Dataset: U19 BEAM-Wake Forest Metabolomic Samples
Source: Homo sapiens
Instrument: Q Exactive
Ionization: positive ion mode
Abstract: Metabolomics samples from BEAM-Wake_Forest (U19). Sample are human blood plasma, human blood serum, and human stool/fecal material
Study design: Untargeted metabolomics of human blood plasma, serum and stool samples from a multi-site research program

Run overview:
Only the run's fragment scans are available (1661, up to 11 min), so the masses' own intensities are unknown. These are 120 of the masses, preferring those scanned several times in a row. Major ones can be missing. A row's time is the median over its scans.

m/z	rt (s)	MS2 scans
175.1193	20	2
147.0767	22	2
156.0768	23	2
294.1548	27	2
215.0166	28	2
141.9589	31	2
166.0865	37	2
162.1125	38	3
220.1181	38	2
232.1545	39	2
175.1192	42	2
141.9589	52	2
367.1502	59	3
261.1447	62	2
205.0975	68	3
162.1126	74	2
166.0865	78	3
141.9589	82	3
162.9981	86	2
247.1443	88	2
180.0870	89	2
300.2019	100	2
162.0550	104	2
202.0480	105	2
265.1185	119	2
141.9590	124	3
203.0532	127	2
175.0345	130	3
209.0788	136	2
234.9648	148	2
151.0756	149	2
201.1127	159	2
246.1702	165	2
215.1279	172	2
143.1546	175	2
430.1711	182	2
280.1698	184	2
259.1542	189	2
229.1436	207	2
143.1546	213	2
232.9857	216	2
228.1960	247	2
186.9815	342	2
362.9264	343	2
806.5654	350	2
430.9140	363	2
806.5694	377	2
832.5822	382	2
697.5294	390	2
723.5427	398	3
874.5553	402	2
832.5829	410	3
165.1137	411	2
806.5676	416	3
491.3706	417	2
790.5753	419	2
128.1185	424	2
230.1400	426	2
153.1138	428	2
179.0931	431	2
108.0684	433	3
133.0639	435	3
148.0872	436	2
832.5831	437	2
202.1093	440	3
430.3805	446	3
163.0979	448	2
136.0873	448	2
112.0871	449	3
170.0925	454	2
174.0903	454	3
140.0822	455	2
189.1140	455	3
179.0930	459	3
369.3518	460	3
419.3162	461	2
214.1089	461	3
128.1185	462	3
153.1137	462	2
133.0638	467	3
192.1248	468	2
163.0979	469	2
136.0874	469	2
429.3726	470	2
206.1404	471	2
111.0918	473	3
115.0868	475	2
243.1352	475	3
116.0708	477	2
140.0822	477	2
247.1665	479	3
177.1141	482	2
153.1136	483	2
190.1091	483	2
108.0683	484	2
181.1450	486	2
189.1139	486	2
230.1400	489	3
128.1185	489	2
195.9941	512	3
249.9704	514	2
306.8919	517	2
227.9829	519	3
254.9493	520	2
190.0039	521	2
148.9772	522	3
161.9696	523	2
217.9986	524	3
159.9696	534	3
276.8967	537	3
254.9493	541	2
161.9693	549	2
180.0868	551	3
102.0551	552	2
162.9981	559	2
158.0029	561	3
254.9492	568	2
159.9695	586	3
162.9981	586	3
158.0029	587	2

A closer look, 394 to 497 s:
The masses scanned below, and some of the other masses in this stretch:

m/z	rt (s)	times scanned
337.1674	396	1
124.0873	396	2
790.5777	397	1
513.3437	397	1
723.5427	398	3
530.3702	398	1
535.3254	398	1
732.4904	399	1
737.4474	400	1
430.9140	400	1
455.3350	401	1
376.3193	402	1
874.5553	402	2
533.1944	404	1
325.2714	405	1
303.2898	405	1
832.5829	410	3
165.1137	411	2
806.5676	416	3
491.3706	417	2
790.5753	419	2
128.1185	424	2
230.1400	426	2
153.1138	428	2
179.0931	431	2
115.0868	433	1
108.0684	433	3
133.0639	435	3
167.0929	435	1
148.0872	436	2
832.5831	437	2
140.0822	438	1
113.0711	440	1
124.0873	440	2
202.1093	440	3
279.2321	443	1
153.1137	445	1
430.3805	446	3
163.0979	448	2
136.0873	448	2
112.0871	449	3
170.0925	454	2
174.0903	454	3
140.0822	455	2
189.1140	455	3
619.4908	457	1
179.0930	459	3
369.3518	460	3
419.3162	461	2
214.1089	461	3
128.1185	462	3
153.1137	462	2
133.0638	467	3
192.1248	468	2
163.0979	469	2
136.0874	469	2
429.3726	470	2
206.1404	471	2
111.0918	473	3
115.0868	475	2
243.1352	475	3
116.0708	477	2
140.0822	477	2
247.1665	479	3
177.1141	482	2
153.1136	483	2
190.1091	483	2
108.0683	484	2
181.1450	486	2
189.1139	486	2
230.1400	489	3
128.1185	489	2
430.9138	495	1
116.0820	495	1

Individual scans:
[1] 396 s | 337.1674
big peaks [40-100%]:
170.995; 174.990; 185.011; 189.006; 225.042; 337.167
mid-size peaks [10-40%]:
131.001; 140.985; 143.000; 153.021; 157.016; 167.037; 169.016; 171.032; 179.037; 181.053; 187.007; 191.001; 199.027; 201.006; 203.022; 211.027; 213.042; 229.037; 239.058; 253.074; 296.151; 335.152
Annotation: Likely metal adduct ion. Estimated probability 0.88.

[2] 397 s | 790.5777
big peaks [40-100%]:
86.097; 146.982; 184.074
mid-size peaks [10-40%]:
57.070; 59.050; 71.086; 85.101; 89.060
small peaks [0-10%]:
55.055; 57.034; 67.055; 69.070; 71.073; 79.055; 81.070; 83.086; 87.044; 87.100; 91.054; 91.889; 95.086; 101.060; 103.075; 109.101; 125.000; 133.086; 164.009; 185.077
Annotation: Likely the lipid PC O-38:7 (C46H80NO7P, [M+H]+). This scan alone may not settle the call. Estimated probability 0.81.
Assigned peaks:
m/z 57.034 C3H5O+
m/z 57.070 C4H9+
m/z 59.050 C3H7O+
m/z 67.055 C5H7+
m/z 71.086 C5H11+
m/z 81.070 C6H9+
m/z 85.101 C6H13+
m/z 86.097 C5H12N+
m/z 125.000 C2H6O4P+
m/z 184.074 C5H15NO4P+

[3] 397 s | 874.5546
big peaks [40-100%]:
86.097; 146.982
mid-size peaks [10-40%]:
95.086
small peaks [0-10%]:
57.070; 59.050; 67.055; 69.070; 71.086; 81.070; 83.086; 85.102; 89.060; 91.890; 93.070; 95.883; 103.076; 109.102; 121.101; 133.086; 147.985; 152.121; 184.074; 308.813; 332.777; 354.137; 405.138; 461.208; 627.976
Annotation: Small ions: 133.086 C6H13O3+, 95.086 C7H11+, 89.060 C4H9O2+, 86.097 C5H12N+, 81.070 C6H9+, 71.086 C5H11+, 69.070 C5H9+, 67.055 C5H7+, 57.070 C4H9+.

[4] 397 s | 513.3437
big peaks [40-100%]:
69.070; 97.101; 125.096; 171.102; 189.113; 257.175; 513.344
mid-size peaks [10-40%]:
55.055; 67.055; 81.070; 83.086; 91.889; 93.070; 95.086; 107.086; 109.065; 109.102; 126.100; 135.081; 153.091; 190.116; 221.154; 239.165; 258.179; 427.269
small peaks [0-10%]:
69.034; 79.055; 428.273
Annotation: Best ion formula, uncertain: C28H49O8+. Estimated probability 0.74.
Assigned peaks:
m/z 55.055 C4H7+
m/z 67.055 C5H7+
m/z 69.034 C4H5O+
m/z 69.070 C5H9+
m/z 79.055 C6H7+
m/z 81.070 C6H9+
m/z 83.086 C6H11+
m/z 93.070 C7H9+
m/z 95.086 C7H11+
m/z 97.101 C7H13+
m/z 107.086 C8H11+
m/z 109.065 C7H9O+
m/z 109.102 C8H13+
m/z 125.096 C8H13O+
m/z 135.081 C9H11O+
m/z 153.091 C9H13O2+
m/z 171.102 C9H15O3+
m/z 189.113 C9H17O4+
m/z 221.154 C14H21O2+
m/z 239.165 C14H23O3+
m/z 257.175 C14H25O4+
m/z 427.269 C23H39O7+ (loss of C5H10O)
m/z 513.344 precursor

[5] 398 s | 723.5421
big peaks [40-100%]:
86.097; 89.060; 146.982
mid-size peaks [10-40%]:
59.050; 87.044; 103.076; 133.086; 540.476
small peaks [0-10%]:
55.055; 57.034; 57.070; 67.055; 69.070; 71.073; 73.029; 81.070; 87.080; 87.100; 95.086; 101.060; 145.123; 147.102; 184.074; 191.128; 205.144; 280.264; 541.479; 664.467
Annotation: Tentatively the lipid SM 34:2;O2 (C39H77N2O6P, [M+Na]+). Estimated probability 0.56.
Assigned peaks:
m/z 55.055 C4H7+
m/z 57.034 C3H5O+
m/z 59.050 C3H7O+
m/z 69.070 C5H9+
m/z 73.029 C3H5O2+
m/z 81.070 C6H9+
m/z 86.097 C5H12N+
m/z 87.044 C4H7O2+
m/z 95.086 C7H11+
m/z 101.060 C5H9O2+
m/z 103.076 C5H11O2+
m/z 146.982 C2H5NaO4P+
m/z 147.102 C7H15O3+
m/z 280.264 C18H34NO+
m/z 540.476 C34H63NNaO2+
m/z 664.467 C36H68NNaO6P+ (loss of C3H9N)

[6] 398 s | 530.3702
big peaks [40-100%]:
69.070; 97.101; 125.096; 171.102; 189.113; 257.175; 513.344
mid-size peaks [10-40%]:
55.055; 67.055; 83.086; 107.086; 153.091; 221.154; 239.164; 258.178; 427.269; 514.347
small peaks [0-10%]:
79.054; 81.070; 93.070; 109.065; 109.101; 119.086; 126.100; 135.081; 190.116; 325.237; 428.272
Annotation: Best ion formula, uncertain: C28H52NO8+. Estimated probability 0.56.
Assigned peaks:
m/z 55.055 C4H7+
m/z 67.055 C5H7+
m/z 69.070 C5H9+
m/z 79.054 C6H7+
m/z 81.070 C6H9+
m/z 83.086 C6H11+
m/z 93.070 C7H9+
m/z 97.101 C7H13+
m/z 107.086 C8H11+
m/z 109.065 C7H9O+
m/z 109.101 C8H13+
m/z 119.086 C9H11+
m/z 125.096 C8H13O+
m/z 135.081 C9H11O+
m/z 153.091 C9H13O2+
m/z 171.102 C9H15O3+
m/z 189.113 C9H17O4+
m/z 221.154 C14H21O2+
m/z 239.164 C14H23O3+
m/z 257.175 C14H25O4+
m/z 325.237 C19H33O4+
m/z 427.269 C23H39O7+
m/z 513.344 C28H49O8+ (loss of NH3)

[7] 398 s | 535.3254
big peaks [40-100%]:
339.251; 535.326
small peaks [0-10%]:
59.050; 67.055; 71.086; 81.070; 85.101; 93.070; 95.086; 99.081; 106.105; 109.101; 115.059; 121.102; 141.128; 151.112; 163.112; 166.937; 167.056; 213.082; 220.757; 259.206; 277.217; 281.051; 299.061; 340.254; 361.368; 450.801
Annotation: Best ion formula, uncertain: C28H48NaO8+. Another ion of the same compound would help confirm this. Estimated probability 0.71.
Assigned peaks:
m/z 59.050 C3H7O+
m/z 67.055 C5H7+
m/z 71.086 C5H11+
m/z 81.070 C6H9+
m/z 85.101 C6H13+
m/z 93.070 C7H9+
m/z 95.086 C7H11+
m/z 99.081 C6H11O+
m/z 109.101 C8H13+
m/z 121.102 C9H13+
m/z 141.128 C9H17O+
m/z 151.112 C10H15O+
m/z 163.112 C11H15O+
m/z 167.056 C5H11O6+
m/z 259.206 C18H27O+
m/z 277.217 C18H29O2+
m/z 339.251 C18H36NaO4+
m/z 535.326 precursor

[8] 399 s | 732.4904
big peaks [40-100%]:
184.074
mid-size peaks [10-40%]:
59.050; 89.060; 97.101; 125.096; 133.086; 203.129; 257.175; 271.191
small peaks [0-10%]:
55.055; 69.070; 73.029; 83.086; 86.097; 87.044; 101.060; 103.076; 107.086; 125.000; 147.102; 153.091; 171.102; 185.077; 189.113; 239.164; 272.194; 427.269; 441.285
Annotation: Small ions: 171.102 C9H15O3+, 153.091 C9H13O2+, 133.086 C6H13O3+, 125.096 C8H13O+, 107.086 C8H11+, 103.076 C5H11O2+, 97.101 C7H13+, 89.060 C4H9O2+, 87.044 C4H7O2+, 86.097 C5H12N+, 69.070 C5H9+, 59.050 C3H7O+. Often a marker: 89.060 (polyethylene glycol unit); isomers are possible.

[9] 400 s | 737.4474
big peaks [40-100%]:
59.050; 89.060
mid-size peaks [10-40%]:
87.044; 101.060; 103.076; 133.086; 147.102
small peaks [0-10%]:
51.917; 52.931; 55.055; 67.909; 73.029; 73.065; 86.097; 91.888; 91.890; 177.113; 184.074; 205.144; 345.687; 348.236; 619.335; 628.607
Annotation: Best ion formula, uncertain: C38H66NaO12+. Another ion of the same compound would help confirm this. Estimated probability 0.68.
Assigned peaks:
m/z 55.055 C4H7+
m/z 59.050 C3H7O+
m/z 73.029 C3H5O2+
m/z 73.065 C4H9O+
m/z 87.044 C4H7O2+
m/z 89.060 C4H9O2+
m/z 101.060 C5H9O2+
m/z 103.076 C5H11O2+
m/z 133.086 C6H13O3+
m/z 147.102 C7H15O3+
m/z 177.113 C8H17O4+
m/z 205.144 C10H21O4+

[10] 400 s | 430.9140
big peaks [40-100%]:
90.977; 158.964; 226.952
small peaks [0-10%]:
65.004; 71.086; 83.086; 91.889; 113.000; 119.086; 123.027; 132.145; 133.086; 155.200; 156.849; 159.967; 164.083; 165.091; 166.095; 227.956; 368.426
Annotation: Likely salt cluster ion. Estimated probability 0.84.

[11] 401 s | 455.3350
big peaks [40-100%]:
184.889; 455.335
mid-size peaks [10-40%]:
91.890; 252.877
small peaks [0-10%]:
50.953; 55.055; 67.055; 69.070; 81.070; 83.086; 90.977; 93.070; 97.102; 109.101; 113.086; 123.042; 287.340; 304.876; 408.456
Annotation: Best ion formula, uncertain: C24H48NaO6+. This scan alone may not settle the call.

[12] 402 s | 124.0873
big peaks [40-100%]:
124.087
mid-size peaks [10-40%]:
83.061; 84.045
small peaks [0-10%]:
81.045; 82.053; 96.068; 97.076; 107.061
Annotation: The ion is C6H10N3+. Estimated probability 0.96.
Assigned peaks:
m/z 81.045 C4H5N2+ (loss of C2H5N)
m/z 83.061 C4H7N2+ (loss of C2H3N)
m/z 97.076 C5H9N2+ (loss of HCN)
m/z 107.061 C6H7N2+ (loss of NH3)
m/z 124.087 precursor

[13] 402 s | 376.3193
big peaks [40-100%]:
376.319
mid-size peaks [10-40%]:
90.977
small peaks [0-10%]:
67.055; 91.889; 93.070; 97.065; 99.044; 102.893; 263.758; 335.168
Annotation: The ion is C22H43NNaO2+. Another ion of the same compound would help confirm this.

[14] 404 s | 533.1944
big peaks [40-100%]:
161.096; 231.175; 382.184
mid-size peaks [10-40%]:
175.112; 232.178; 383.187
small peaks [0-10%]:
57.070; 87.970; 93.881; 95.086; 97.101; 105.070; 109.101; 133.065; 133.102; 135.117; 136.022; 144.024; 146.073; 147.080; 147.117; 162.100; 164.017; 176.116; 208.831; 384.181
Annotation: Small ions: 133.102 C10H13+, 57.070 C4H9+.

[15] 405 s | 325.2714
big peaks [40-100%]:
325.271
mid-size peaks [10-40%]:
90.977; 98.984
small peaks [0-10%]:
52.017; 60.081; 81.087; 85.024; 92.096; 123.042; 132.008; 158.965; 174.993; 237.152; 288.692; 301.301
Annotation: The ion is C18H38NaO3+. Another ion of the same compound would help confirm this.

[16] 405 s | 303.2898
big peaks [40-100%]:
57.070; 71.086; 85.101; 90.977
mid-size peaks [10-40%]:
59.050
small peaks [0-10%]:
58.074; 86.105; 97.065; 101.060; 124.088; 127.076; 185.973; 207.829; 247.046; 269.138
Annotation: [M+H]+ of C18H38O3; a weak lead is 1-(1-dodecoxypropan-2-yloxy)propan-2-ol, CCCCCCCCCCCCOCC(C)OCC(C)O or something close to it. Estimated probability 0.54. Likely class: Organooxygen compounds.
Assigned peaks:
m/z 57.070 C4H9+
m/z 59.050 C3H7O+
m/z 71.086 C5H11+
m/z 85.101 C6H13+
m/z 97.065 C6H9O+
m/z 101.060 C5H9O2+

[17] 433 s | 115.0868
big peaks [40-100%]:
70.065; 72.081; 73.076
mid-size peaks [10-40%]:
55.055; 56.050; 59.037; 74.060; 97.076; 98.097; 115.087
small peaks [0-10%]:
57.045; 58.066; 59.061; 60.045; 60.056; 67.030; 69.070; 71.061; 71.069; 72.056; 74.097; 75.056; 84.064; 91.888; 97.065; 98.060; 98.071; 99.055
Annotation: Ion C5H11N2O+, likely [M+H]+ of C5H10N2O; structure open. Estimated probability 0.90.
Assigned peaks:
m/z 55.055 C4H7+ (loss of CH4N2O)
m/z 56.050 C3H6N+ (loss of C2H5NO)
m/z 58.066 C3H8N+ (loss of C2H3NO)
m/z 59.061 C2H7N2+ (loss of C3H4O)
m/z 60.045 C2H6NO+ (loss of C3H5N)
m/z 70.065 C4H8N+ (loss of CH3NO)
m/z 71.061 C3H7N2+ (loss of C2H4O)
m/z 72.081 C4H10N+ (loss of HNCO)
m/z 73.076 C3H9N2+ (loss of C2H2O)
m/z 74.060 C3H8NO+ (loss of C2H3N)
m/z 97.076 C5H9N2+ (loss of H2O)
m/z 98.060 C5H8NO+ (loss of NH3)
m/z 115.087 precursor

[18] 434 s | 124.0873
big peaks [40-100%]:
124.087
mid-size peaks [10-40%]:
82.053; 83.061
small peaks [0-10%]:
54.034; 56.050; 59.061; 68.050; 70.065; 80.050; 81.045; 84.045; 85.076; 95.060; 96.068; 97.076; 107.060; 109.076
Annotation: The ion is C6H10N3+. Estimated probability 1.00.
Assigned peaks:
m/z 54.034 C3H4N+ (loss of C3H6N2)
m/z 56.050 C3H6N+ (loss of C3H4N2)
m/z 59.061 C2H7N2+ (loss of C4H3N)
m/z 68.050 C4H6N+ (loss of C2H4N2)
m/z 81.045 C4H5N2+ (loss of C2H5N)
m/z 83.061 C4H7N2+ (loss of C2H3N)
m/z 85.076 C4H9N2+ (loss of C2HN)
m/z 95.060 C5H7N2+ (loss of CH3N)
m/z 97.076 C5H9N2+ (loss of HCN)
m/z 107.060 C6H7N2+ (loss of NH3)
m/z 124.087 precursor

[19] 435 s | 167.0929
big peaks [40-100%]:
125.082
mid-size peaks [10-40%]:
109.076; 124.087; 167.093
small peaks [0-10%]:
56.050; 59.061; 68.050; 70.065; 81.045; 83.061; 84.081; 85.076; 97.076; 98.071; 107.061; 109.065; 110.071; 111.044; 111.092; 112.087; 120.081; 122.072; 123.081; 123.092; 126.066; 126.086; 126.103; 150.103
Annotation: Ion C7H11N4O+, likely [M+H]+ of C7H10N4O; structure open. Estimated probability 0.93. Likely class: Organonitrogen compounds.
Candidates for C7H10N4O [M+H]+, with the chance of each:
CC(=O)Nc1nc(C)nc(C)n1 (in silico), p=0.06
CC(=O)Nc1nnc(C)c(C)n1 (in silico), p=0.05
N-[6-(methylamino)pyrimidin-4-yl]acetamide, CNc1cc(NC(C)=O)ncn1, p=0.04
not listed, p=0.85
Assigned peaks:
m/z 59.061 C2H7N2+
m/z 85.076 C4H9N2+ (loss of C3H2N2O)
m/z 109.076 C6H9N2+ (loss of CH2N2O)
m/z 111.092 C6H11N2+ (loss of CN2O)
m/z 124.087 C6H10N3+ (loss of HNCO)
m/z 125.082 C5H9N4+ (loss of C2H2O)
m/z 167.093 precursor

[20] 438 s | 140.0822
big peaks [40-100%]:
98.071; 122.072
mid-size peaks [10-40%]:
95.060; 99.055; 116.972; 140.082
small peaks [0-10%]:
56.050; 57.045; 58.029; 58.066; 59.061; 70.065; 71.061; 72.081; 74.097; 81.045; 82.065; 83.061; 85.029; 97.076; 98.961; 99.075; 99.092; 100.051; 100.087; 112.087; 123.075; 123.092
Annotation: Ion C6H10N3O+, likely [M+H]+ of C6H9N3O; structure open. Estimated probability 0.95. Likely class: Organonitrogen compounds.
Assigned peaks:
m/z 56.050 C3H6N+ (loss of C3H4N2O)
m/z 57.045 C2H5N2+ (loss of C4H5NO)
m/z 58.029 C2H4NO+ (loss of C4H6N2)
m/z 59.061 C2H7N2+ (loss of C4H3NO)
m/z 70.065 C4H8N+ (loss of C2H2N2O)
m/z 71.061 C3H7N2+ (loss of C3H3NO)
m/z 81.045 C4H5N2+ (loss of C2H5NO)
m/z 82.065 C5H8N+ (loss of CH2N2O)
m/z 95.060 C5H7N2+ (loss of CH3NO)
m/z 97.076 C5H9N2+ (loss of HNCO)
m/z 98.071 C4H8N3+ (loss of C2H2O)
m/z 99.055 C4H7N2O+ (loss of C2H3N)
m/z 100.051 C3H6N3O+ (loss of C3H4)
m/z 122.072 C6H8N3+ (loss of H2O)
m/z 140.082 precursor

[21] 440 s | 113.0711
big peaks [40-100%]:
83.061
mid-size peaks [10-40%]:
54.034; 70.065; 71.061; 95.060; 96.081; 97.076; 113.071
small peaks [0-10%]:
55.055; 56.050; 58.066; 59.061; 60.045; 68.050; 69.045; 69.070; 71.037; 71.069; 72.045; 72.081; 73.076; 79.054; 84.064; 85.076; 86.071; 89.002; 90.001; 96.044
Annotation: The ion is C5H9N2O+. Estimated probability 1.00.
Assigned peaks:
m/z 54.034 C3H4N+ (loss of C2H5NO)
m/z 56.050 C3H6N+ (loss of C2H3NO)
m/z 58.066 C3H8N+ (loss of C2HNO)
m/z 68.050 C4H6N+ (loss of CH3NO)
m/z 70.065 C4H8N+ (loss of HNCO)
m/z 71.061 C3H7N2+ (loss of C2H2O)
m/z 83.061 C4H7N2+ (loss of CH2O)
m/z 85.076 C4H9N2+ (loss of CO)
m/z 95.060 C5H7N2+ (loss of H2O)
m/z 113.071 precursor

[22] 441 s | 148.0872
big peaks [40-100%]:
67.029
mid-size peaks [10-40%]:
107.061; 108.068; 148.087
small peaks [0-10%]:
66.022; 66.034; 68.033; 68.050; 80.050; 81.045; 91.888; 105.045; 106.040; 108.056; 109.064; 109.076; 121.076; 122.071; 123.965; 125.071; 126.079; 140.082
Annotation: The ion is C8H10N3+. Estimated probability 1.00.
Assigned peaks:
m/z 66.034 C4H4N+ (loss of C4H6N2)
m/z 67.029 C3H3N2+ (loss of C5H7N)
m/z 107.061 C6H7N2+ (loss of C2H3N)
m/z 108.056 C5H6N3+ (loss of C3H4)
m/z 108.068 C6H8N2+•
m/z 109.076 C6H9N2+ (loss of C2HN)
m/z 122.071 C6H8N3+ (loss of C2H2)
m/z 148.087 precursor

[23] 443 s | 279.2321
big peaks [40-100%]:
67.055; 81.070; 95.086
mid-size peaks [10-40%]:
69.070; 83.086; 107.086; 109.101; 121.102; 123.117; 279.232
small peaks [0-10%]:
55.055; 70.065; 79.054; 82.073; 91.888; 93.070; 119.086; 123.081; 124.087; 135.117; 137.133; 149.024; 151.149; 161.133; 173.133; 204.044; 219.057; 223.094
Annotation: The ion is C18H31O2+. Estimated probability 1.00. Likely class: Fatty Acyls.
Assigned peaks:
m/z 55.055 C4H7+
m/z 67.055 C5H7+
m/z 69.070 C5H9+
m/z 79.054 C6H7+
m/z 81.070 C6H9+
m/z 83.086 C6H11+
m/z 93.070 C7H9+
m/z 95.086 C7H11+
m/z 107.086 C8H11+
m/z 109.101 C8H13+
m/z 119.086 C9H11+
m/z 121.102 C9H13+
m/z 123.081 C8H11O+
m/z 123.117 C9H15+
m/z 135.117 C10H15+
m/z 137.133 C10H17+
m/z 151.149 C11H19+
m/z 161.133 C12H17+
m/z 279.232 precursor

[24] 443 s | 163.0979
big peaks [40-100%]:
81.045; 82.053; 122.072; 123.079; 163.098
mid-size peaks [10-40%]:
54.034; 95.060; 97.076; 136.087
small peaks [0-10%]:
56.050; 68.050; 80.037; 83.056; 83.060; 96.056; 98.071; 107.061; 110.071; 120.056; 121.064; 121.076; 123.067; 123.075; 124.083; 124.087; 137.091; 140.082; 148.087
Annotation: The ion is C8H11N4+. Estimated probability 1.00.
Assigned peaks:
m/z 54.034 C3H4N+
m/z 81.045 C4H5N2+ (loss of C4H6N2)
m/z 83.060 C4H7N2+ (loss of C4H4N2)
m/z 95.060 C5H7N2+ (loss of C3H4N2)
m/z 97.076 C5H9N2+ (loss of C3H2N2)
m/z 121.076 C7H9N2+ (loss of CH2N2)
m/z 122.072 C6H8N3+ (loss of C2H3N)
m/z 123.067 C5H7N4+ (loss of C3H4)
m/z 123.079 C6H9N3+•
m/z 124.087 C6H10N3+ (loss of C2HN)
m/z 136.087 C7H10N3+ (loss of HCN)
m/z 163.098 precursor

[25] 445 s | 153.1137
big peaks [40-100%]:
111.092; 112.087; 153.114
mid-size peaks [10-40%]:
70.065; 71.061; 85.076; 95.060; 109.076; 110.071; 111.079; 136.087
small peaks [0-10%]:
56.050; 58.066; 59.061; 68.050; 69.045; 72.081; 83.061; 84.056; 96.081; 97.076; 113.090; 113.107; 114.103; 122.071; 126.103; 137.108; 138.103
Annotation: The ion is C7H13N4+. Estimated probability 1.00.
Assigned peaks:
m/z 56.050 C3H6N+ (loss of C4H7N3)
m/z 58.066 C3H8N+ (loss of C4H5N3)
m/z 59.061 C2H7N2+ (loss of C5H6N2)
m/z 68.050 C4H6N+ (loss of C3H7N3)
m/z 69.045 C3H5N2+ (loss of C4H8N2)
m/z 70.065 C4H8N+ (loss of C3H5N3)
m/z 71.061 C3H7N2+ (loss of C4H6N2)
m/z 72.081 C4H10N+ (loss of C3H3N3)
m/z 83.061 C4H7N2+ (loss of C3H6N2)
m/z 85.076 C4H9N2+ (loss of C3H4N2)
m/z 95.060 C5H7N2+ (loss of C2H6N2)
m/z 96.081 C6H10N+ (loss of CH3N3)
m/z 97.076 C5H9N2+ (loss of C2H4N2)
m/z 109.076 C6H9N2+ (loss of CH4N2)
m/z 110.071 C5H8N3+ (loss of C2H5N)
m/z 111.092 C6H11N2+ (loss of CH2N2)
m/z 112.087 C5H10N3+ (loss of C2H3N)
m/z 113.107 C6H13N2+ (loss of CN2)
m/z 114.103 C5H12N3+ (loss of C2HN)
m/z 122.071 C6H8N3+ (loss of CH5N)
m/z 136.087 C7H10N3+ (loss of NH3)
m/z 153.114 precursor

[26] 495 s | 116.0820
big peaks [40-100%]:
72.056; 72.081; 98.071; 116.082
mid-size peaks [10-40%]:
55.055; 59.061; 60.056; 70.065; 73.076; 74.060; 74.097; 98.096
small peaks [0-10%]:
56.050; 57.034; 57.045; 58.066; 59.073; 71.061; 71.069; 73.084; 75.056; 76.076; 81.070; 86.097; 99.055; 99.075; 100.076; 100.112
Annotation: Ion C4H10N3O+, likely [M+H]+ of C4H9N3O; structure open.

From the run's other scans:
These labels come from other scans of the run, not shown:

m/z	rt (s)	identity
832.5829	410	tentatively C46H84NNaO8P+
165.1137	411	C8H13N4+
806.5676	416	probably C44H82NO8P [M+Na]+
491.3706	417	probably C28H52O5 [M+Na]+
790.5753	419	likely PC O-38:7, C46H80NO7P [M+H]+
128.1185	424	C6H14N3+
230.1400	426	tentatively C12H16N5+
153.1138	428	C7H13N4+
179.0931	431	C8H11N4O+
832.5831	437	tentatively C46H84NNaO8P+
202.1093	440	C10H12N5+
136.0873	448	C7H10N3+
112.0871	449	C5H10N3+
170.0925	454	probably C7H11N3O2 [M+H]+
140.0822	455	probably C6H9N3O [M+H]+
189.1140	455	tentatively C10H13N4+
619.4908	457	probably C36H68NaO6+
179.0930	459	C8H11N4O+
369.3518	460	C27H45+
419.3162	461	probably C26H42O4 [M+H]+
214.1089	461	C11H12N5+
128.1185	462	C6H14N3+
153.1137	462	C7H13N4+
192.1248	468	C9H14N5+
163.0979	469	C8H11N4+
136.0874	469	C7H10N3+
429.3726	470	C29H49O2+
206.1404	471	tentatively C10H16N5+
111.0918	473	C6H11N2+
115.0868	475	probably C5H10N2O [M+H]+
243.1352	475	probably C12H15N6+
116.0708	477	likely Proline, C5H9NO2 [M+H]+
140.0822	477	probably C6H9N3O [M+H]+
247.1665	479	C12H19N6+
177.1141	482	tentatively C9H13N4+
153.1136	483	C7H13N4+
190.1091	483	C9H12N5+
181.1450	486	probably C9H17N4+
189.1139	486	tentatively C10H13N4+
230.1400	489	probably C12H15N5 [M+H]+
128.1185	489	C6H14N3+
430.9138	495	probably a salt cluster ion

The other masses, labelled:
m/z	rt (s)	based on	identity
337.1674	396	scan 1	probably a metal adduct ion
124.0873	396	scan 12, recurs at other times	C6H10N3+ (perhaps background, or a peak's tail)
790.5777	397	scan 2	likely PC O-38:7, C46H80NO7P [M+H]+
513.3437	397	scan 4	tentatively C28H49O8+
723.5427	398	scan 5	tentatively SM 34:2;O2, C39H77N2O6P [M+Na]+
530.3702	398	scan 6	tentatively C28H52NO8+
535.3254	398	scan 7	tentatively C28H48NaO8+
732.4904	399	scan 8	unlabelled
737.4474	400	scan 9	tentatively C38H66NaO12+
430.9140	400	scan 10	probably a salt cluster ion
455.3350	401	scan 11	tentatively C24H48NaO6+
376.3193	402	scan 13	probably C22H43NNaO2+
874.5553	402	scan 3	unlabelled
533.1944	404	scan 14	unlabelled
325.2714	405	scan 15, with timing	probably [M+Na]+ of the molecule that gives 303.2898 (tentatively 1-(1-dodecoxypropan-2-yloxy)propan-2-ol or an isomer), usually a lab contaminant
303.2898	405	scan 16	tentatively 1-(1-dodecoxypropan-2-yloxy)propan-2-ol or an isomer, C18H38O3 [M+H]+, usually a lab contaminant
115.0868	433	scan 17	probably C5H10N2O [M+H]+
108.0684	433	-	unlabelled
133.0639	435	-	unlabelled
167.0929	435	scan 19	probably C7H10N4O [M+H]+
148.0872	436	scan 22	C8H10N3+
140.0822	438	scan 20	probably C6H9N3O [M+H]+
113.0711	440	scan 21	C5H9N2O+
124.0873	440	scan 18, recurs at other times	C6H10N3+ (perhaps background, or a peak's tail)
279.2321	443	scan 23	C18H31O2+
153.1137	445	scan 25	C7H13N4+
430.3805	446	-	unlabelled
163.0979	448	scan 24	C8H11N4+
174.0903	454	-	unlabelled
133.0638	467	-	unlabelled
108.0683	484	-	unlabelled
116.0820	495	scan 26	probably C4H9N3O [M+H]+

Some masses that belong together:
- At 405 s, 2 masses probably come from one molecule, tentatively 1-(1-dodecoxypropan-2-yloxy)propan-2-ol or an isomer (C18H38O3), usually a lab contaminant: 303.2898 [M+H]+ and 325.2714 [M+Na]+.